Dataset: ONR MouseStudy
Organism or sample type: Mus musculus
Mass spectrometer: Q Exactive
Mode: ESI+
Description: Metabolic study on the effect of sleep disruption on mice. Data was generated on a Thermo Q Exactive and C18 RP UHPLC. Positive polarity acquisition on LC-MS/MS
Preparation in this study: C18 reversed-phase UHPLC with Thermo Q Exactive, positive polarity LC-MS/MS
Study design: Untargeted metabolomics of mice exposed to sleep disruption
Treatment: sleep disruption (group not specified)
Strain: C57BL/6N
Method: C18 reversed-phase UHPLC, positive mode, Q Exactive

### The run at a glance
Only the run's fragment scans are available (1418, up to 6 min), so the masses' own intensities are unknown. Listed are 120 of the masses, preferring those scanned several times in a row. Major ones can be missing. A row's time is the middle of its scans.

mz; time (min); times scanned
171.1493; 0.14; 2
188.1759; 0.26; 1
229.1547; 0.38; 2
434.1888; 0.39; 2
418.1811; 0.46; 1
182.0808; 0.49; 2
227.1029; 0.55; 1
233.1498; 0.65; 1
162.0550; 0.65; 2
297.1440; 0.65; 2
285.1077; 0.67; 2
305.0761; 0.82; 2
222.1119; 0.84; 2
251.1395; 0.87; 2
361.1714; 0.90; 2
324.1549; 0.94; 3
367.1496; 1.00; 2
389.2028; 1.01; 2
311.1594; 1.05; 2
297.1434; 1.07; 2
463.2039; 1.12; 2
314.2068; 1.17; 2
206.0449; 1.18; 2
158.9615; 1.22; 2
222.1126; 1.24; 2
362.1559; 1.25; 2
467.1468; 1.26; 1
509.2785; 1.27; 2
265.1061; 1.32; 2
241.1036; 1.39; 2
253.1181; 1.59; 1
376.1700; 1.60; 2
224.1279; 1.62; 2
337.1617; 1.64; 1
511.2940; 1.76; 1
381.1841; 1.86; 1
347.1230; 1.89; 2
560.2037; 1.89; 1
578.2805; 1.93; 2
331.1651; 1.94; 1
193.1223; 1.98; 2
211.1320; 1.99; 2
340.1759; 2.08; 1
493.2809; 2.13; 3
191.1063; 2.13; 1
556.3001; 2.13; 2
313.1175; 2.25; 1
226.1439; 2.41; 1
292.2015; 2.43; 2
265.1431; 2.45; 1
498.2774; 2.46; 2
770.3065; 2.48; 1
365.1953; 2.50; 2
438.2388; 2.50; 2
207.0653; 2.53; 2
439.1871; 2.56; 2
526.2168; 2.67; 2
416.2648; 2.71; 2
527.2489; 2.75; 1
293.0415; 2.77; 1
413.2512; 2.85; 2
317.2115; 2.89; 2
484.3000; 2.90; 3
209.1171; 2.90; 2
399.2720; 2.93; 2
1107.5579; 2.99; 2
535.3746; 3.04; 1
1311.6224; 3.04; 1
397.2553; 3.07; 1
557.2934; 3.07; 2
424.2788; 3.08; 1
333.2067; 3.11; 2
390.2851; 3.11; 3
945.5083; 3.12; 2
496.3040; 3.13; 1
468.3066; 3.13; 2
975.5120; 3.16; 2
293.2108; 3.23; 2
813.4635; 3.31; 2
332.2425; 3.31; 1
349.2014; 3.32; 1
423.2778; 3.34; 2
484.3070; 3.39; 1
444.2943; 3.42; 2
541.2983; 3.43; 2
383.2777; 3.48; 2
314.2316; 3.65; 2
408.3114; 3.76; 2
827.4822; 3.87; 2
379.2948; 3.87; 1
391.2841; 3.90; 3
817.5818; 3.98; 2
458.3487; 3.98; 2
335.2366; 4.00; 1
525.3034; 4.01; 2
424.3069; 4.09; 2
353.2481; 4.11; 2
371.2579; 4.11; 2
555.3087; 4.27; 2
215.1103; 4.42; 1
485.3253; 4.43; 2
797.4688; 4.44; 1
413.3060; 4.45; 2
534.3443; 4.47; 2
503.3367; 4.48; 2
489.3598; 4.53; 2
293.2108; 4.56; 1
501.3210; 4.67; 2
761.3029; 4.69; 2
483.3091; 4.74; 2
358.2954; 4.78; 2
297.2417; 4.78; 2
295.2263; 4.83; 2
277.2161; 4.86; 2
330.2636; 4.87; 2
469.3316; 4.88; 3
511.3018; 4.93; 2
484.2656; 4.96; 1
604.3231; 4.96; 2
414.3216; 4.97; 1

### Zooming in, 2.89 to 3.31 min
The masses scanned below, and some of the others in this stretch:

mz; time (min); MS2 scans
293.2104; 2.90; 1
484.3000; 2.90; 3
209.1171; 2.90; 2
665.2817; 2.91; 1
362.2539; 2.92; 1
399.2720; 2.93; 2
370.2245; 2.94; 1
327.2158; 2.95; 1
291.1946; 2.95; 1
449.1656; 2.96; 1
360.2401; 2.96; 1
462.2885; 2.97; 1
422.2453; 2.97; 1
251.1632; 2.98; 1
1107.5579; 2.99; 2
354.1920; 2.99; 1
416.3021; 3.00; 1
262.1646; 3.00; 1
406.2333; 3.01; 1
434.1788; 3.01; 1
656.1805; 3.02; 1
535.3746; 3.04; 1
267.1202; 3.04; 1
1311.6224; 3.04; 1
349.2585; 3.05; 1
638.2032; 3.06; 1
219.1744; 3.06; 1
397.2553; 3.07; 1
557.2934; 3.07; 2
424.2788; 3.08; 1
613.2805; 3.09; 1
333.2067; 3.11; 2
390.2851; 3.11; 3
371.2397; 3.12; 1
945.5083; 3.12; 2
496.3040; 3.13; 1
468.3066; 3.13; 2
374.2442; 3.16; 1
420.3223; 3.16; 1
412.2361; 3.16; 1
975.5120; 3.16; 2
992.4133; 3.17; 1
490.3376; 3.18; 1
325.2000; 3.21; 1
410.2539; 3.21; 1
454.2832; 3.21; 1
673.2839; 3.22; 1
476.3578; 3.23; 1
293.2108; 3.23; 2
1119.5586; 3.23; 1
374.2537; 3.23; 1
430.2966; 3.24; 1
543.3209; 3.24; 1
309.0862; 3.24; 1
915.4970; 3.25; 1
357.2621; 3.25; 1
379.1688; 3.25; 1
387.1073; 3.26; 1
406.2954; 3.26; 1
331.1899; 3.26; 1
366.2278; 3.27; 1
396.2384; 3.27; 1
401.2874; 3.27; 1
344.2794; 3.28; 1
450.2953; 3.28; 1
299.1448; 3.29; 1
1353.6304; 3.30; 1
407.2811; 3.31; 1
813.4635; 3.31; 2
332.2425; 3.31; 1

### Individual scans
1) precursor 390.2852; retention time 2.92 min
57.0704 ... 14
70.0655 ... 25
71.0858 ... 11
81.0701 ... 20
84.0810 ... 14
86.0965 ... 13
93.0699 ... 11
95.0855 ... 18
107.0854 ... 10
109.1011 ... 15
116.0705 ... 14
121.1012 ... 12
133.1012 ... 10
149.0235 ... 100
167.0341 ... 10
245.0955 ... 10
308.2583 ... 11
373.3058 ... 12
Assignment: Best ion formula, uncertain: C20H40NO6+. A better scan would help confirm this. (p = 0.75).
Peak formulas, by exact mass:
  308.2583 C19H34NO2+
  167.0341 C8H7O4+
  149.0235 C8H5O3+
  133.1012 C10H13+
  121.1012 C9H13+
  109.1011 C8H13+
  107.0854 C8H11+
  95.0855 C7H11+
  93.0699 C7H9+
  81.0701 C6H9+
  71.0858 C5H11+
  57.0704 C4H9+

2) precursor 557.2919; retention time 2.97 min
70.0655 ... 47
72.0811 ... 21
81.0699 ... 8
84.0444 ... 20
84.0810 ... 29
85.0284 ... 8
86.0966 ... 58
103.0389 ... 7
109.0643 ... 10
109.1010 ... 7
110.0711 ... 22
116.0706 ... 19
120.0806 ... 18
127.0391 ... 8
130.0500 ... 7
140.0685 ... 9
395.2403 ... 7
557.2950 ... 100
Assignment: Best ion formula, uncertain: C27H42N4NaO7+. Another ion of the same compound would help confirm this. (p = 0.58).
Peak formulas, by exact mass:
  557.2950 C27H42N4NaO7+ (precursor)
  140.0685 C5H11NNaO2+
  130.0500 C5H8NO3+
  127.0391 C6H7O3+
  120.0806 C8H10N+
  116.0706 C5H10NO2+
  110.0711 C5H8N3+
  109.1010 C8H13+
  109.0643 C7H9O+
  103.0389 C4H7O3+
  86.0966 C5H12N+
  85.0284 C4H5O2+
  84.0810 C5H10N+
  84.0444 C4H6NO+
  81.0699 C6H9+
  72.0811 C4H10N+
  70.0655 C4H8N+

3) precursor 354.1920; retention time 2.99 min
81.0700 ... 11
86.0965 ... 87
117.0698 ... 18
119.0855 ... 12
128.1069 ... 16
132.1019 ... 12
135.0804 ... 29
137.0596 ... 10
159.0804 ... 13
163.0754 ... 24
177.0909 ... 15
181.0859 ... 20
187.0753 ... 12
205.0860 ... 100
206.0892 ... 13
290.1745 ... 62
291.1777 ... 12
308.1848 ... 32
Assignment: Likely formula C18H27NO6 ([M+H]+, ion C18H28NO6+). (p = 0.95). Likely class: Carboxylic acids and derivatives.
Candidates for C18H27NO6 [M+H]+, with the chance of each:
  CCC(C)C(NC(=O)CC1CCC(=O)C1CC=CCC(=O)O)C(=O)O 48%
  not listed 52%
Peak formulas, by exact mass:
  308.1848 C17H26NO4+ (CH2O2 lost)
  290.1745 C17H24NO3+ (CH2O2 + H2O lost)
  205.0860 C12H13O3+
  187.0753 C12H11O2+
  181.0859 C10H13O3+
  177.0909 C11H13O2+
  163.0754 C10H11O2+
  159.0804 C11H11O+
  137.0596 C8H9O2+
  135.0804 C9H11O+
  132.1019 C6H14NO2+
  128.1069 C7H14NO+
  119.0855 C9H11+
  117.0698 C9H9+
  86.0965 C5H12N+
  81.0700 C6H9+

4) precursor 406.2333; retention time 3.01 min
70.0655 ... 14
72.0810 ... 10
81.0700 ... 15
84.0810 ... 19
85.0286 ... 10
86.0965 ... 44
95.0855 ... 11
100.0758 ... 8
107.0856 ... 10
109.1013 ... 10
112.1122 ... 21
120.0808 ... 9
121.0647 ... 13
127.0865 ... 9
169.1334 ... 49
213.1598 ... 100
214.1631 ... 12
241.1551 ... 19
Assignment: Likely formula C21H31N3O5 ([M+H]+, ion C21H32N3O5+). (p = 0.77).
Peak formulas, by exact mass:
  241.1551 C12H21N2O3+
  213.1598 C11H21N2O2+
  169.1334 C9H17N2O+
  127.0865 C6H11N2O+
  121.0647 C8H9O+
  120.0808 C8H10N+
  112.1122 C7H14N+
  109.1013 C8H13+
  107.0856 C8H11+
  100.0758 C5H10NO+
  95.0855 C7H11+
  86.0965 C5H12N+
  85.0286 C4H5O2+
  84.0810 C5H10N+
  81.0700 C6H9+
  72.0810 C4H10N+
  70.0655 C4H8N+

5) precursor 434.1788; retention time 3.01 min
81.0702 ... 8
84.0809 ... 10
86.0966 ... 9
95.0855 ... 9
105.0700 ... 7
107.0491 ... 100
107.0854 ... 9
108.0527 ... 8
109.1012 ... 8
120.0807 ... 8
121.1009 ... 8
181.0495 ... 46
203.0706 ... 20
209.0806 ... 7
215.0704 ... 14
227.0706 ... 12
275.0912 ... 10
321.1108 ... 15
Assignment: Likely formula C22H24O8 ([M+NH4]+, ion C22H28NO8+). A better scan would help confirm this. (p = 0.80).
Peak formulas, by exact mass:
  321.1108 C20H17O4+
  275.0912 C15H15O5+
  227.0706 C14H11O3+
  215.0704 C13H11O3+
  209.0806 C11H13O4+
  203.0706 C12H11O3+
  181.0495 C9H9O4+
  121.1009 C9H13+
  109.1012 C8H13+
  107.0854 C8H11+
  107.0491 C7H7O+
  105.0700 C8H9+
  95.0855 C7H11+
  81.0702 C6H9+

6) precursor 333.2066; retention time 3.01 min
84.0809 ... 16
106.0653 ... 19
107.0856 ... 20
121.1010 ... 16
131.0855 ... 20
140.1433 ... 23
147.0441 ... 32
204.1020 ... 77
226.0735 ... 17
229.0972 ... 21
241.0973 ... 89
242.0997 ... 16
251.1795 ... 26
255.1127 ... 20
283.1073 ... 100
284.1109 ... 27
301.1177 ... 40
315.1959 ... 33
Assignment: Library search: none. No formula scored well. Losses from the precursor: H2O to 315.1959. Low-mass fragments fit 140.1433 C9H18N+, 131.0855 C10H11+, 121.1010 C9H13+, 107.0856 C8H11+, 106.0653 C7H8N+, 84.0809 C5H10N+.

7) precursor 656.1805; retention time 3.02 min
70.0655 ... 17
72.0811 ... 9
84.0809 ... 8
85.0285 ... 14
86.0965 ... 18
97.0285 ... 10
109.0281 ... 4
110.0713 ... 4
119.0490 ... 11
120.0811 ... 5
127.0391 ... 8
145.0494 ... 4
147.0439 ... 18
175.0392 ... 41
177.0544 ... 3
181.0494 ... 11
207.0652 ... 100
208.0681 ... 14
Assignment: Best ion formula, uncertain: C28H34NO17+. (p = 0.80).
Peak formulas, by exact mass:
  207.0652 C11H11O4+
  181.0494 C9H9O4+
  175.0392 C10H7O3+
  147.0439 C9H7O2+
  145.0494 C6H9O4+
  127.0391 C6H7O3+
  119.0490 C8H7O+
  97.0285 C5H5O2+
  85.0285 C4H5O2+

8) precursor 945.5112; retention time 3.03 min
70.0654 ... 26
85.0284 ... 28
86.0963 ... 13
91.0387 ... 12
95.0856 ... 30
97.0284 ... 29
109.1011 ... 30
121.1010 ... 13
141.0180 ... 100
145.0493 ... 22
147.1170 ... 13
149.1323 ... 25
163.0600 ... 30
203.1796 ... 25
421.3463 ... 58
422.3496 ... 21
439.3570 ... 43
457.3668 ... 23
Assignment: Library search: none. No formula scored well. Low-mass fragments fit 149.1323 C11H17+, 147.1170 C11H15+, 121.1010 C9H13+, 109.1011 C8H13+, 95.0856 C7H11+, 91.0387 C3H7O3+, 86.0963 C5H12N+, 85.0284 C4H5O2+, 70.0654 C4H8N+.

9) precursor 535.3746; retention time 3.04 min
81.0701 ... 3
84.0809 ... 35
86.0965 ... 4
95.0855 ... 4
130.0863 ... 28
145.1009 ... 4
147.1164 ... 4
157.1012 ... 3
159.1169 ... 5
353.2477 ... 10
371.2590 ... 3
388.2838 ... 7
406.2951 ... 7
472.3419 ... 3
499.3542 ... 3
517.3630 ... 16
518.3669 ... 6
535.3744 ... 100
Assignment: Precursor ion composition C30H51N2O6+; no structure assigned.
Peak formulas, by exact mass:
  535.3744 C30H51N2O6+ (precursor)
  517.3630 C30H49N2O5+ (H2O lost)
  499.3542 C30H47N2O4+ (2 H2O lost)
  472.3419 C29H46NO4+ (CH5NO2 lost)
  406.2951 C24H40NO4+
  388.2838 C24H38NO3+
  371.2590 C24H35O3+
  159.1169 C12H15+
  157.1012 C12H13+
  147.1164 C11H15+
  145.1009 C11H13+
  130.0863 C6H12NO2+
  95.0855 C7H11+
  86.0965 C5H12N+
  84.0809 C5H10N+
  81.0701 C6H9+

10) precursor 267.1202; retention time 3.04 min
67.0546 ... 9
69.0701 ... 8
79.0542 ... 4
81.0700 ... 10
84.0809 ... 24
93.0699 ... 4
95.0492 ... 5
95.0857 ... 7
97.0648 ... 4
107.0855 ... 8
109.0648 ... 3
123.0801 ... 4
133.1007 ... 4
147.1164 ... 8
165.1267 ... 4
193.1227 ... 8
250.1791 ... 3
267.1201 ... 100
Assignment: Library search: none. No formula scored well. Low-mass fragments fit 133.1007 C10H13+, 107.0855 C8H11+, 95.0857 C7H11+, 93.0699 C7H9+, 84.0809 C5H10N+, 81.0700 C6H9+, 79.0542 C6H7+, 69.0701 C5H9+, 67.0546 C5H7+.

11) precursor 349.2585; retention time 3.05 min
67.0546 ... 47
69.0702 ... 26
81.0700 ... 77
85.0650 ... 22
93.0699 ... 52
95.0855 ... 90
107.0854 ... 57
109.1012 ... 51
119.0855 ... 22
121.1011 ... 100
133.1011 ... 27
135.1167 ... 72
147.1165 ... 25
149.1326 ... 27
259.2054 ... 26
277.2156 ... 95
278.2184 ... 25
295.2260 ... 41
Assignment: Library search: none. No formula scored well. Losses from the precursor: 3 H2O to 295.2260. Low-mass fragments fit 149.1326 C11H17+, 147.1165 C11H15+, 135.1167 C10H15+, 133.1011 C10H13+, 121.1011 C9H13+, 119.0855 C9H11+, 109.1012 C8H13+, 107.0854 C8H11+, 95.0855 C7H11+, 93.0699 C7H9+, 85.0650 C5H9O+, 81.0700 C6H9+, 69.0702 C5H9+, 67.0546 C5H7+.

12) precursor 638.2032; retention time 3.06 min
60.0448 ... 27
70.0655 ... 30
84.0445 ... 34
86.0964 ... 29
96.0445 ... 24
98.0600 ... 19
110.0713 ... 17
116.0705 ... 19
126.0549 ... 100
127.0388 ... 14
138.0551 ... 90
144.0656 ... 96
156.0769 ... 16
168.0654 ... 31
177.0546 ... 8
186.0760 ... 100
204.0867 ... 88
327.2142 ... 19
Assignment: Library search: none. Tentative formulas, best first: C24H36N3O17+, score 0.21. Low-mass fragments fit 144.0656 C6H10NO3+, 116.0705 C5H10NO2+, 86.0964 C5H12N+, 84.0445 C4H6NO+, 70.0655 C4H8N+, 60.0448 C2H6NO+.

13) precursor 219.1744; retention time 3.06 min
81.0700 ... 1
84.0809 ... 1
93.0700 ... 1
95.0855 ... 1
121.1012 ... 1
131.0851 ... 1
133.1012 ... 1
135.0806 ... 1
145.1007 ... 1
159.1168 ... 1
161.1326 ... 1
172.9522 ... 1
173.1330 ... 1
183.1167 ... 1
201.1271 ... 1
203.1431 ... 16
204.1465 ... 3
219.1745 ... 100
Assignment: Likely formula C15H22O ([M+H]+, ion C15H23O+). (p = 0.89).
Candidates for C15H22O [M+H]+, with the chance of each:
  3,5-Di-tert-butylbenzaldehyde, CC(C)(C)c1cc(C=O)cc(C(C)(C)C)c1 26%
  not listed 74%
Peak formulas, by exact mass:
  219.1745 C15H23O+ (precursor)
  203.1431 C14H19O+ (CH4 lost)
  161.1326 C12H17+ (C3H6O lost)
  159.1168 C12H15+ (C3H8O lost)
  145.1007 C11H13+ (C4H10O lost)
  135.0806 C9H11O+ (C6H12 lost)
  133.1012 C10H13+ (C5H10O lost)
  121.1012 C9H13+ (C6H10O lost)
  95.0855 C7H11+
  93.0700 C7H9+
  81.0700 C6H9+

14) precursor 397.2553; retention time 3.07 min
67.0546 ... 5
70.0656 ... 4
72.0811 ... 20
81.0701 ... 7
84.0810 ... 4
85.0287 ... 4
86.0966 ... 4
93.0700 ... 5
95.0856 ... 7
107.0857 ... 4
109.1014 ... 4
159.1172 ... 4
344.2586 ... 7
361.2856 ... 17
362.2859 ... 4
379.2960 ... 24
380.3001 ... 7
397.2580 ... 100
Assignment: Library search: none. No formula scored well. Low-mass fragments fit 159.1172 C12H15+, 109.1014 C8H13+, 107.0857 C8H11+, 95.0856 C7H11+, 93.0700 C7H9+, 86.0966 C5H12N+, 85.0287 C4H5O2+, 84.0810 C5H10N+, 81.0701 C6H9+, 72.0811 C4H10N+, 70.0656 C4H8N+, 67.0546 C5H7+.

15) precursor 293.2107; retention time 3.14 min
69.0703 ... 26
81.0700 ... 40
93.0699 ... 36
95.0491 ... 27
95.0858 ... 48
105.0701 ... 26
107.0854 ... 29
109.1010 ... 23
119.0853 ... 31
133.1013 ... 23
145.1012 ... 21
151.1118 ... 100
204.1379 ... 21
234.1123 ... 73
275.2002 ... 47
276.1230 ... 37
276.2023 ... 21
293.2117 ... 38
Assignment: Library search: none. No formula scored well. Losses from the precursor: H2O to 275.2002. Low-mass fragments fit 145.1012 C11H13+, 133.1013 C10H13+, 119.0853 C9H11+, 109.1010 C8H13+, 107.0854 C8H11+, 105.0701 C8H9+, 95.0858 C7H11+, 93.0699 C7H9+, 81.0700 C6H9+, 69.0703 C5H9+.

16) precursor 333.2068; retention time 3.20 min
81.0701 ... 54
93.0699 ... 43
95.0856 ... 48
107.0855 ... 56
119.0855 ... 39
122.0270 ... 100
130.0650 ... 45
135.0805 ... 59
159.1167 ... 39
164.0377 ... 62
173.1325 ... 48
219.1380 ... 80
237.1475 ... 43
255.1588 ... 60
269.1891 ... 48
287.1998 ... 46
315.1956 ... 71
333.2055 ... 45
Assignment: Likely formula C20H28O4 ([M+H]+, ion C20H29O4+). (p = 0.76).
Candidates for C20H28O4 [M+H]+, with the chance of each:
  Marrubiin, CC1CC2OC(=O)C3(C)CCCC(C)(C23)C1(O)CCc1ccoc1 11%
  not listed 89%
Peak formulas, by exact mass:
  333.2055 C20H29O4+ (precursor)
  315.1956 C20H27O3+ (H2O lost)
  287.1998 C19H27O2+ (CH2O2 lost)
  269.1891 C19H25O+ (CH2O2 + H2O lost)
  255.1588 C14H23O4+ (C6H6 lost)
  237.1475 C14H21O3+ (C6H8O lost)
  219.1380 C14H19O2+
  173.1325 C13H17+
  159.1167 C12H15+
  135.0805 C9H11O+
  119.0855 C9H11+
  107.0855 C8H11+
  95.0856 C7H11+
  93.0699 C7H9+
  81.0701 C6H9+

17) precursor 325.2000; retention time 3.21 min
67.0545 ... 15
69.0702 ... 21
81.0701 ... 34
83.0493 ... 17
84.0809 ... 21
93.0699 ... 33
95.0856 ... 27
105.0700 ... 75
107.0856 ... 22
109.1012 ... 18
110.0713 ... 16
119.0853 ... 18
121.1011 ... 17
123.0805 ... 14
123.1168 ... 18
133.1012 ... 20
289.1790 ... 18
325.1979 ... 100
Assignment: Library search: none. No formula scored well. Losses from the precursor: 2 H2O to 289.1790. Low-mass fragments fit 133.1012 C10H13+, 123.1168 C9H15+, 121.1011 C9H13+, 119.0853 C9H11+, 109.1012 C8H13+, 107.0856 C8H11+, 105.0700 C8H9+, 95.0856 C7H11+, 93.0699 C7H9+, 84.0809 C5H10N+, 81.0701 C6H9+, 69.0702 C5H9+, 67.0545 C5H7+.

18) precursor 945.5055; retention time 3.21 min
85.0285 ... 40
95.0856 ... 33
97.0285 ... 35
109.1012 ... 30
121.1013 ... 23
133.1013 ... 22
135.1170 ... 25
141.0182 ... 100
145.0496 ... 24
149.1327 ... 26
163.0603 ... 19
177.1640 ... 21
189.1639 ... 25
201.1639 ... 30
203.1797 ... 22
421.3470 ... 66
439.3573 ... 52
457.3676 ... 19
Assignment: Likely formula C47H76O19 ([M+H]+, ion C47H77O19+). (p = 0.99).
Candidates for C47H76O19 [M+H]+, with the chance of each:
  Kudzusaponin SA2, CC1(C)CC2C3=CCC4C5(C)CCC(OC6OC(C(=O)O)C(O)C(O)C6OC6OC(CO)C(O)C(O)C6O)C(C)(CO)C5CCC4(C)C3(C)CCC2(C)C(OC2OCC(O)C(O)C2O)C1O 15%
  not listed 85%
Peak formulas, by exact mass:
  457.3676 C30H49O3+
  439.3573 C30H47O2+
  421.3470 C30H45O+
  203.1797 C15H23+
  201.1639 C15H21+
  189.1639 C14H21+
  177.1640 C13H21+
  163.0603 C6H11O5+
  149.1327 C11H17+
  145.0496 C6H9O4+
  141.0182 C6H5O4+
  135.1170 C10H15+
  133.1013 C10H13+
  121.1013 C9H13+
  109.1012 C8H13+
  97.0285 C5H5O2+
  95.0856 C7H11+
  85.0285 C4H5O2+

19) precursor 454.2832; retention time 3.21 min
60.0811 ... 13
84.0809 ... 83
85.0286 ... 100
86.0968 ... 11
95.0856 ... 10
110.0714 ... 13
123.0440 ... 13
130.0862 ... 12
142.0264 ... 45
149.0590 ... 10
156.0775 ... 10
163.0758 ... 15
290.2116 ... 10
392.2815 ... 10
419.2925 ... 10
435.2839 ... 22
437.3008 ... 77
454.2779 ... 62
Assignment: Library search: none. No formula scored well. Low-mass fragments fit 95.0856 C7H11+, 86.0968 C5H12N+, 85.0286 C4H5O2+, 84.0809 C5H10N+, 60.0811 C3H10N+.

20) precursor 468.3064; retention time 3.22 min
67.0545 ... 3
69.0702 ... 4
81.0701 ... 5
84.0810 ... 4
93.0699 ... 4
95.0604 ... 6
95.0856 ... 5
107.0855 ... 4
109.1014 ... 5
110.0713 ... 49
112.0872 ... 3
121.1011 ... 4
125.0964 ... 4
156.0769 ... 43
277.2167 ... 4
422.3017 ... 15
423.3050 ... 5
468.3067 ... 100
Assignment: Likely formula C24H41N3O6 ([M+H]+, ion C24H42N3O6+). (p = 0.83).
Candidates for C24H41N3O6 [M+H]+, with the chance of each:
  CCCCCCCCC1OOC(CCCCCCCC(=O)NC(Cc2cnc[nH]2)C(=O)O)O1 (in silico) 14%
  not listed 86%
Peak formulas, by exact mass:
  468.3067 C24H42N3O6+ (precursor)
  422.3017 C23H40N3O4+ (CH2O2 lost)
  277.2167 C18H29O2+
  156.0769 C6H10N3O2+
  125.0964 C8H13O+
  121.1011 C9H13+
  112.0872 C5H10N3+
  110.0713 C5H8N3+
  109.1014 C8H13+
  107.0855 C8H11+
  95.0856 C7H11+
  95.0604 C5H7N2+
  93.0699 C7H9+
  84.0810 C5H10N+
  81.0701 C6H9+
  69.0702 C5H9+
  67.0545 C5H7+

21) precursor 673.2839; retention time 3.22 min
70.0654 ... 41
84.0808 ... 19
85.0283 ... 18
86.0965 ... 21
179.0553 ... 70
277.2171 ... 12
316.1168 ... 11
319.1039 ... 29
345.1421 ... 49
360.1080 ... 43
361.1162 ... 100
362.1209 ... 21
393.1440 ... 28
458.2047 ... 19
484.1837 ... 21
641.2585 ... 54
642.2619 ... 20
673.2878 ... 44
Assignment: Best ion formula, uncertain: C34H42N4NaO9+. Another ion of the same compound would help confirm this. (p = 0.58).
Peak formulas, by exact mass:
  673.2878 C34H42N4NaO9+ (precursor)
  641.2585 C33H38N4NaO8+ (CH4O lost)
  484.1837 C26H27N3NaO5+
  458.2047 C25H29N3NaO4+
  360.1080 C18H18NO7+
  277.2171 C18H29O2+
  179.0553 C6H11O6+
  86.0965 C5H12N+
  85.0283 C4H5O2+
  84.0808 C5H10N+
  70.0654 C4H8N+

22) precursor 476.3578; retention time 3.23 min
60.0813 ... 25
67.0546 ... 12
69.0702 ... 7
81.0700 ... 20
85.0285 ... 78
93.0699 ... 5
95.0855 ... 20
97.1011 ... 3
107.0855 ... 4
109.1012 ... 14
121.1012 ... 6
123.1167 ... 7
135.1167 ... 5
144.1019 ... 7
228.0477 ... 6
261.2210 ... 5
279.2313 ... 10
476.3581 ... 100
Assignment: Tentatively the lipid CAR 18:0;O3 (C25H49NO7, [M+H]+). (p = 0.82).
Peak formulas, by exact mass:
  476.3581 C25H50NO7+ (precursor)
  261.2210 C18H29O+
  144.1019 C7H14NO2+
  135.1167 C10H15+
  123.1167 C9H15+
  121.1012 C9H13+
  109.1012 C8H13+
  107.0855 C8H11+
  97.1011 C7H13+
  95.0855 C7H11+
  93.0699 C7H9+
  85.0285 C4H5O2+
  81.0700 C6H9+
  69.0702 C5H9+
  67.0546 C5H7+
  60.0813 C3H10N+

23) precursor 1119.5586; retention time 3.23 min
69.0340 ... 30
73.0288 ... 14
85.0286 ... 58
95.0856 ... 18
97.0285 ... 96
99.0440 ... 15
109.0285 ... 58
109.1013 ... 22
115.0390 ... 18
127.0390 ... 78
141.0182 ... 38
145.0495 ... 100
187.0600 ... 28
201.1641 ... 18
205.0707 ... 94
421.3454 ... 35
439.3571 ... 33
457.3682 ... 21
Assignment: Best ion formula, uncertain: C54H87O24+. Another ion of the same compound would help confirm this. (p = 0.81).
Peak formulas, by exact mass:
  457.3682 C30H49O3+
  439.3571 C30H47O2+
  421.3454 C30H45O+
  205.0707 C8H13O6+
  201.1641 C15H21+
  187.0600 C8H11O5+
  145.0495 C6H9O4+
  141.0182 C6H5O4+
  127.0390 C6H7O3+
  115.0390 C5H7O3+
  109.1013 C8H13+
  109.0285 C6H5O2+
  99.0440 C5H7O2+
  97.0285 C5H5O2+
  95.0856 C7H11+
  85.0286 C4H5O2+
  73.0288 C3H5O2+
  69.0340 C4H5O+

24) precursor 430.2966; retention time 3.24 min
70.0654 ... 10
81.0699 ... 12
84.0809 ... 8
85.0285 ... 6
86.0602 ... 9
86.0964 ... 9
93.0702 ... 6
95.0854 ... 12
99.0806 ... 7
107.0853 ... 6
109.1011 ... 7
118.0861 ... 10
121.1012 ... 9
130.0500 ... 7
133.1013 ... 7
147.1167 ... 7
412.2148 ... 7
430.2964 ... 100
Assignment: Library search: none. Tentative formulas, best first: C26H40NO4+, score 0.71; C23H44NO4S+, score 0.17. Assuming C26H40NO4+: fragment formulas: 147.1167 C11H15+, 133.1013 C10H13+, 130.0500 C5H8NO3+, 121.1012 C9H13+, 118.0861 C5H12NO2+, 109.1011 C8H13+, 107.0853 C8H11+, 99.0806 C6H11O+, 95.0854 C7H11+, 93.0702 C7H9+, 86.0964 C5H12N+, 86.0602 C4H8NO+, 85.0285 C4H5O2+, 84.0809 C5H10N+, 81.0699 C6H9+, 70.0654 C4H8N+.

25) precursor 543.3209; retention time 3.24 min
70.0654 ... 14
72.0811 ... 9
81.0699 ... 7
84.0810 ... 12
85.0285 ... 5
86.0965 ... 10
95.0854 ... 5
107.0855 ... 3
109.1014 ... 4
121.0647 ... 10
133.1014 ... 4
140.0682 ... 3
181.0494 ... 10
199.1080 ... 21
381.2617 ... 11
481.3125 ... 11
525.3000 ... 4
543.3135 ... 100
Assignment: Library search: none. Tentative formulas, best first: C34H43N2O4+, score 0.22. Low-mass fragments fit 133.1014 C10H13+, 109.1014 C8H13+, 107.0855 C8H11+, 95.0854 C7H11+, 86.0965 C5H12N+, 85.0285 C4H5O2+, 84.0810 C5H10N+, 81.0699 C6H9+, 72.0811 C4H10N+, 70.0654 C4H8N+.

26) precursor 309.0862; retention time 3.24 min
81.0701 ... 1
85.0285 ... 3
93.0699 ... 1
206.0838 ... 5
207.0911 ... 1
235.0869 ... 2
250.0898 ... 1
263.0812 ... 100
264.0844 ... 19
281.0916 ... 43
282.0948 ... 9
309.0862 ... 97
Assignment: Likely Flazin, O=C(O)c1cc2c([nH]c3ccccc32)c(-c2ccc(CO)o2)n1 (C17H12N2O4, [M+H]+). (p = 0.75).
Candidates for C17H12N2O4 [M+H]+, with the chance of each:
  Flazin, O=C(O)c1cc2c([nH]c3ccccc32)c(-c2ccc(CO)o2)n1 75%
  not listed 25%
Peak formulas, by exact mass:
  309.0862 C17H13N2O4+ (precursor)
  281.0916 C16H13N2O3+ (CO lost)
  263.0812 C16H11N2O2+ (CH2O2 lost)

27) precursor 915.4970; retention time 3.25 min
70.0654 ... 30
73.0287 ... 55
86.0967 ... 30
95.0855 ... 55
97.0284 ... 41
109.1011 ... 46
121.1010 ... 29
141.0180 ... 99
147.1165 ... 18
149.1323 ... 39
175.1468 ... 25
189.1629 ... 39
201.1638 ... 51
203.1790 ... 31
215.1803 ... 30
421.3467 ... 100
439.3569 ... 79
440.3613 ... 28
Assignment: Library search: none. No formula scored well. Low-mass fragments fit 149.1323 C11H17+, 147.1165 C11H15+, 121.1010 C9H13+, 109.1011 C8H13+, 95.0855 C7H11+, 86.0967 C5H12N+, 73.0287 C3H5O2+, 70.0654 C4H8N+.

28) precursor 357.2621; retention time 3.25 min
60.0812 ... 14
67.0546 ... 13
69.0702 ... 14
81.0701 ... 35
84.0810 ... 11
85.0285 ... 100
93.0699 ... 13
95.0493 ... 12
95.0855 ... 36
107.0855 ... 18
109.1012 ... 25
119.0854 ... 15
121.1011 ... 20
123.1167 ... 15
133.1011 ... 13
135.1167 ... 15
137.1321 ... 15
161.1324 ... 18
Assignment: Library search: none. No formula scored well. Low-mass fragments fit 161.1324 C12H17+, 137.1321 C10H17+, 135.1167 C10H15+, 133.1011 C10H13+, 123.1167 C9H15+, 121.1011 C9H13+, 119.0854 C9H11+, 109.1012 C8H13+, 107.0855 C8H11+, 95.0855 C7H11+, 93.0699 C7H9+, 85.0285 C4H5O2+, 84.0810 C5H10N+, 81.0701 C6H9+, 69.0702 C5H9+, 67.0546 C5H7+, 60.0812 C3H10N+.

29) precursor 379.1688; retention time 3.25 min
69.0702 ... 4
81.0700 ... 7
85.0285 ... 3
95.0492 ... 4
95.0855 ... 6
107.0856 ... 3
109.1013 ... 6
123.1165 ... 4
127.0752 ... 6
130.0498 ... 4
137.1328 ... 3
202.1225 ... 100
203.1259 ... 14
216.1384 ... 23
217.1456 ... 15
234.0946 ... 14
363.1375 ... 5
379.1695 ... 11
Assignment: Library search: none. Tentative formulas, best first: C19H27N2O4S+, score 0.24. Low-mass fragments fit 109.1013 C8H13+, 95.0855 C7H11+, 81.0700 C6H9+.

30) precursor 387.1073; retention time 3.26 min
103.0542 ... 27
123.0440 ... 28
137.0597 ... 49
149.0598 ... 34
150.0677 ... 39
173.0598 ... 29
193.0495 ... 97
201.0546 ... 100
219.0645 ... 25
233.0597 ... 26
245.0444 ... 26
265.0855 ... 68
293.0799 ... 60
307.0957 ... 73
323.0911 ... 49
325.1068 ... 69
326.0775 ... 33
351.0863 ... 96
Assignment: Level 4: C20H19O8+.
Peak formulas, by exact mass:
  351.0863 C20H15O6+ (2 H2O lost)
  326.0775 C18H14O6+•
  325.1068 C19H17O5+ (CH2O3 lost)
  323.0911 C19H15O5+ (CH2O2 + H2O lost)
  307.0957 C19H15O4+ (CH4O4 lost)
  293.0799 C18H13O4+ (C2H6O4 lost)
  265.0855 C17H13O3+
  245.0444 C13H9O5+
  233.0597 C16H9O2+
  219.0645 C12H11O4+
  201.0546 C12H9O3+
  193.0495 C10H9O4+
  173.0598 C11H9O2+
  150.0677 C9H10O2+•
  149.0598 C9H9O2+
  137.0597 C8H9O2+
  123.0440 C7H7O2+
  103.0542 C8H7+

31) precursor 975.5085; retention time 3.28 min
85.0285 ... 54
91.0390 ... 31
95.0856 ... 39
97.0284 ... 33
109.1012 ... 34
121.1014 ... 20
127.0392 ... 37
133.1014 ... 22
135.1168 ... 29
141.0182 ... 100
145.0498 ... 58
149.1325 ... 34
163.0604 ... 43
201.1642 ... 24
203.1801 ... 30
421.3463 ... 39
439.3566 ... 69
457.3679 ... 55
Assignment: The ion is C48H79O20+. (p = 1.00).
Peak formulas, by exact mass:
  457.3679 C30H49O3+
  439.3566 C30H47O2+
  421.3463 C30H45O+
  203.1801 C15H23+
  201.1642 C15H21+
  163.0604 C6H11O5+
  149.1325 C11H17+
  145.0498 C6H9O4+
  141.0182 C6H5O4+
  135.1168 C10H15+
  133.1014 C10H13+
  127.0392 C6H7O3+
  121.1014 C9H13+
  109.1012 C8H13+
  97.0284 C5H5O2+
  95.0856 C7H11+
  91.0390 C3H7O3+
  85.0285 C4H5O2+

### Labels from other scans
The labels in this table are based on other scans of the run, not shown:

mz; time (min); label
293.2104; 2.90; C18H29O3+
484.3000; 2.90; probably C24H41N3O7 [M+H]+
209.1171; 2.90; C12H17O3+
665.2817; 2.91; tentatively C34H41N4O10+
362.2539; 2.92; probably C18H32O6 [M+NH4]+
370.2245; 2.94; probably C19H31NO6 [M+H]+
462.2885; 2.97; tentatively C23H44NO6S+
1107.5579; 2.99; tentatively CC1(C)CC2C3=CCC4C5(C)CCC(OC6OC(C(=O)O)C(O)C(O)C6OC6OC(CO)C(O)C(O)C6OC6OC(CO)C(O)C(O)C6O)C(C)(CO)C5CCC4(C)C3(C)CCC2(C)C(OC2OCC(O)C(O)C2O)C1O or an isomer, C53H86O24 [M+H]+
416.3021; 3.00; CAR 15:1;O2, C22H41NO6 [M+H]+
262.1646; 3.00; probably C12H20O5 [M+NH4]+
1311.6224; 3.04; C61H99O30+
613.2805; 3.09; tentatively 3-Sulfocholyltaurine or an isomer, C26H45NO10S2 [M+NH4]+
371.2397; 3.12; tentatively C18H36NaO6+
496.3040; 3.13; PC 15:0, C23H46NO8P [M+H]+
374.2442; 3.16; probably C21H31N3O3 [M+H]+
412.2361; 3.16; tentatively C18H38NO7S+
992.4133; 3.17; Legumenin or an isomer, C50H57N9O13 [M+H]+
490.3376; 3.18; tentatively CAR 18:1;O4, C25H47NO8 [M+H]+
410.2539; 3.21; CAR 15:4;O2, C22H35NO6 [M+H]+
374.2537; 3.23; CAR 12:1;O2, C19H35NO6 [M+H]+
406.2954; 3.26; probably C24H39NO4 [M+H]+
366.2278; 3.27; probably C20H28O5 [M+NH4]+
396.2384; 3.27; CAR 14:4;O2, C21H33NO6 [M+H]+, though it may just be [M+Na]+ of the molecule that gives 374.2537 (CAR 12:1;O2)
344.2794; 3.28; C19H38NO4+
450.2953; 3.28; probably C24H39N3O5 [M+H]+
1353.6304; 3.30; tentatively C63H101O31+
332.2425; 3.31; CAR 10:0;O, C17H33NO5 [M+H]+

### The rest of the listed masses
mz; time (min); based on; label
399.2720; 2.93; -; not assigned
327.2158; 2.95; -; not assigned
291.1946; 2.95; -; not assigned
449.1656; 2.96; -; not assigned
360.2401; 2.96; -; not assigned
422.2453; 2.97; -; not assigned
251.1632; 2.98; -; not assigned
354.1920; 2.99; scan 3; probably C18H27NO6 [M+H]+
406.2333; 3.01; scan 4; probably C21H31N3O5 [M+H]+
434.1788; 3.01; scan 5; probably C22H24O8 [M+NH4]+
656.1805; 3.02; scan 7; tentatively C28H34NO17+
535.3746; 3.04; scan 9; C30H51N2O6+
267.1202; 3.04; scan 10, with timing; probably [M+Na]+ of the molecule that gives 262.1646 (C12H20O5)
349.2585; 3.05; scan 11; not assigned
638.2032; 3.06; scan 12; not assigned
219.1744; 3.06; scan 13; probably C15H22O [M+H]+
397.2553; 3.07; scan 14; not assigned
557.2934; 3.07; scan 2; tentatively C27H42N4NaO7+
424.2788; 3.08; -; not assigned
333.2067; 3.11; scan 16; probably C20H28O4 [M+H]+
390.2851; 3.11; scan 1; tentatively C20H40NO6+
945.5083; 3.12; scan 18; probably C47H76O19 [M+H]+
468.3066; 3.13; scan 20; probably C24H41N3O6 [M+H]+
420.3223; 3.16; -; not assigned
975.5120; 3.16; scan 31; C48H79O20+
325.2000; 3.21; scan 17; not assigned
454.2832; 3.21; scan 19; not assigned
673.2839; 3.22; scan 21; tentatively C34H42N4NaO9+
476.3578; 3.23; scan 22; tentatively CAR 18:0;O3, C25H49NO7 [M+H]+
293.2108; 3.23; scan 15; not assigned
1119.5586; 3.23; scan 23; tentatively C54H87O24+
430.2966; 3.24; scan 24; not assigned
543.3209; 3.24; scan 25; not assigned
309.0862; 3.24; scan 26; likely Flazin, C17H12N2O4 [M+H]+
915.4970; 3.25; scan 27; not assigned
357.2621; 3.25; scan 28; not assigned
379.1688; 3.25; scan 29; not assigned
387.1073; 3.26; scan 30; C20H19O8+
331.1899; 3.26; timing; probably [M+H-H2O]+ of the molecule that gives 366.2278 (C20H28O5)
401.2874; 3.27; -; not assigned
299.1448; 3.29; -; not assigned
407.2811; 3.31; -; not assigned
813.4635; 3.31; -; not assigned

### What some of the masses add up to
- At 3.00 min, 2 masses probably come from one molecule, C12H20O5: 262.1646 [M+NH4]+ and 267.1202 [M+Na]+.
- At 3.27 min, 2 masses probably come from one molecule, C20H28O5: 366.2278 [M+NH4]+ and 331.1899 [M+H-H2O]+.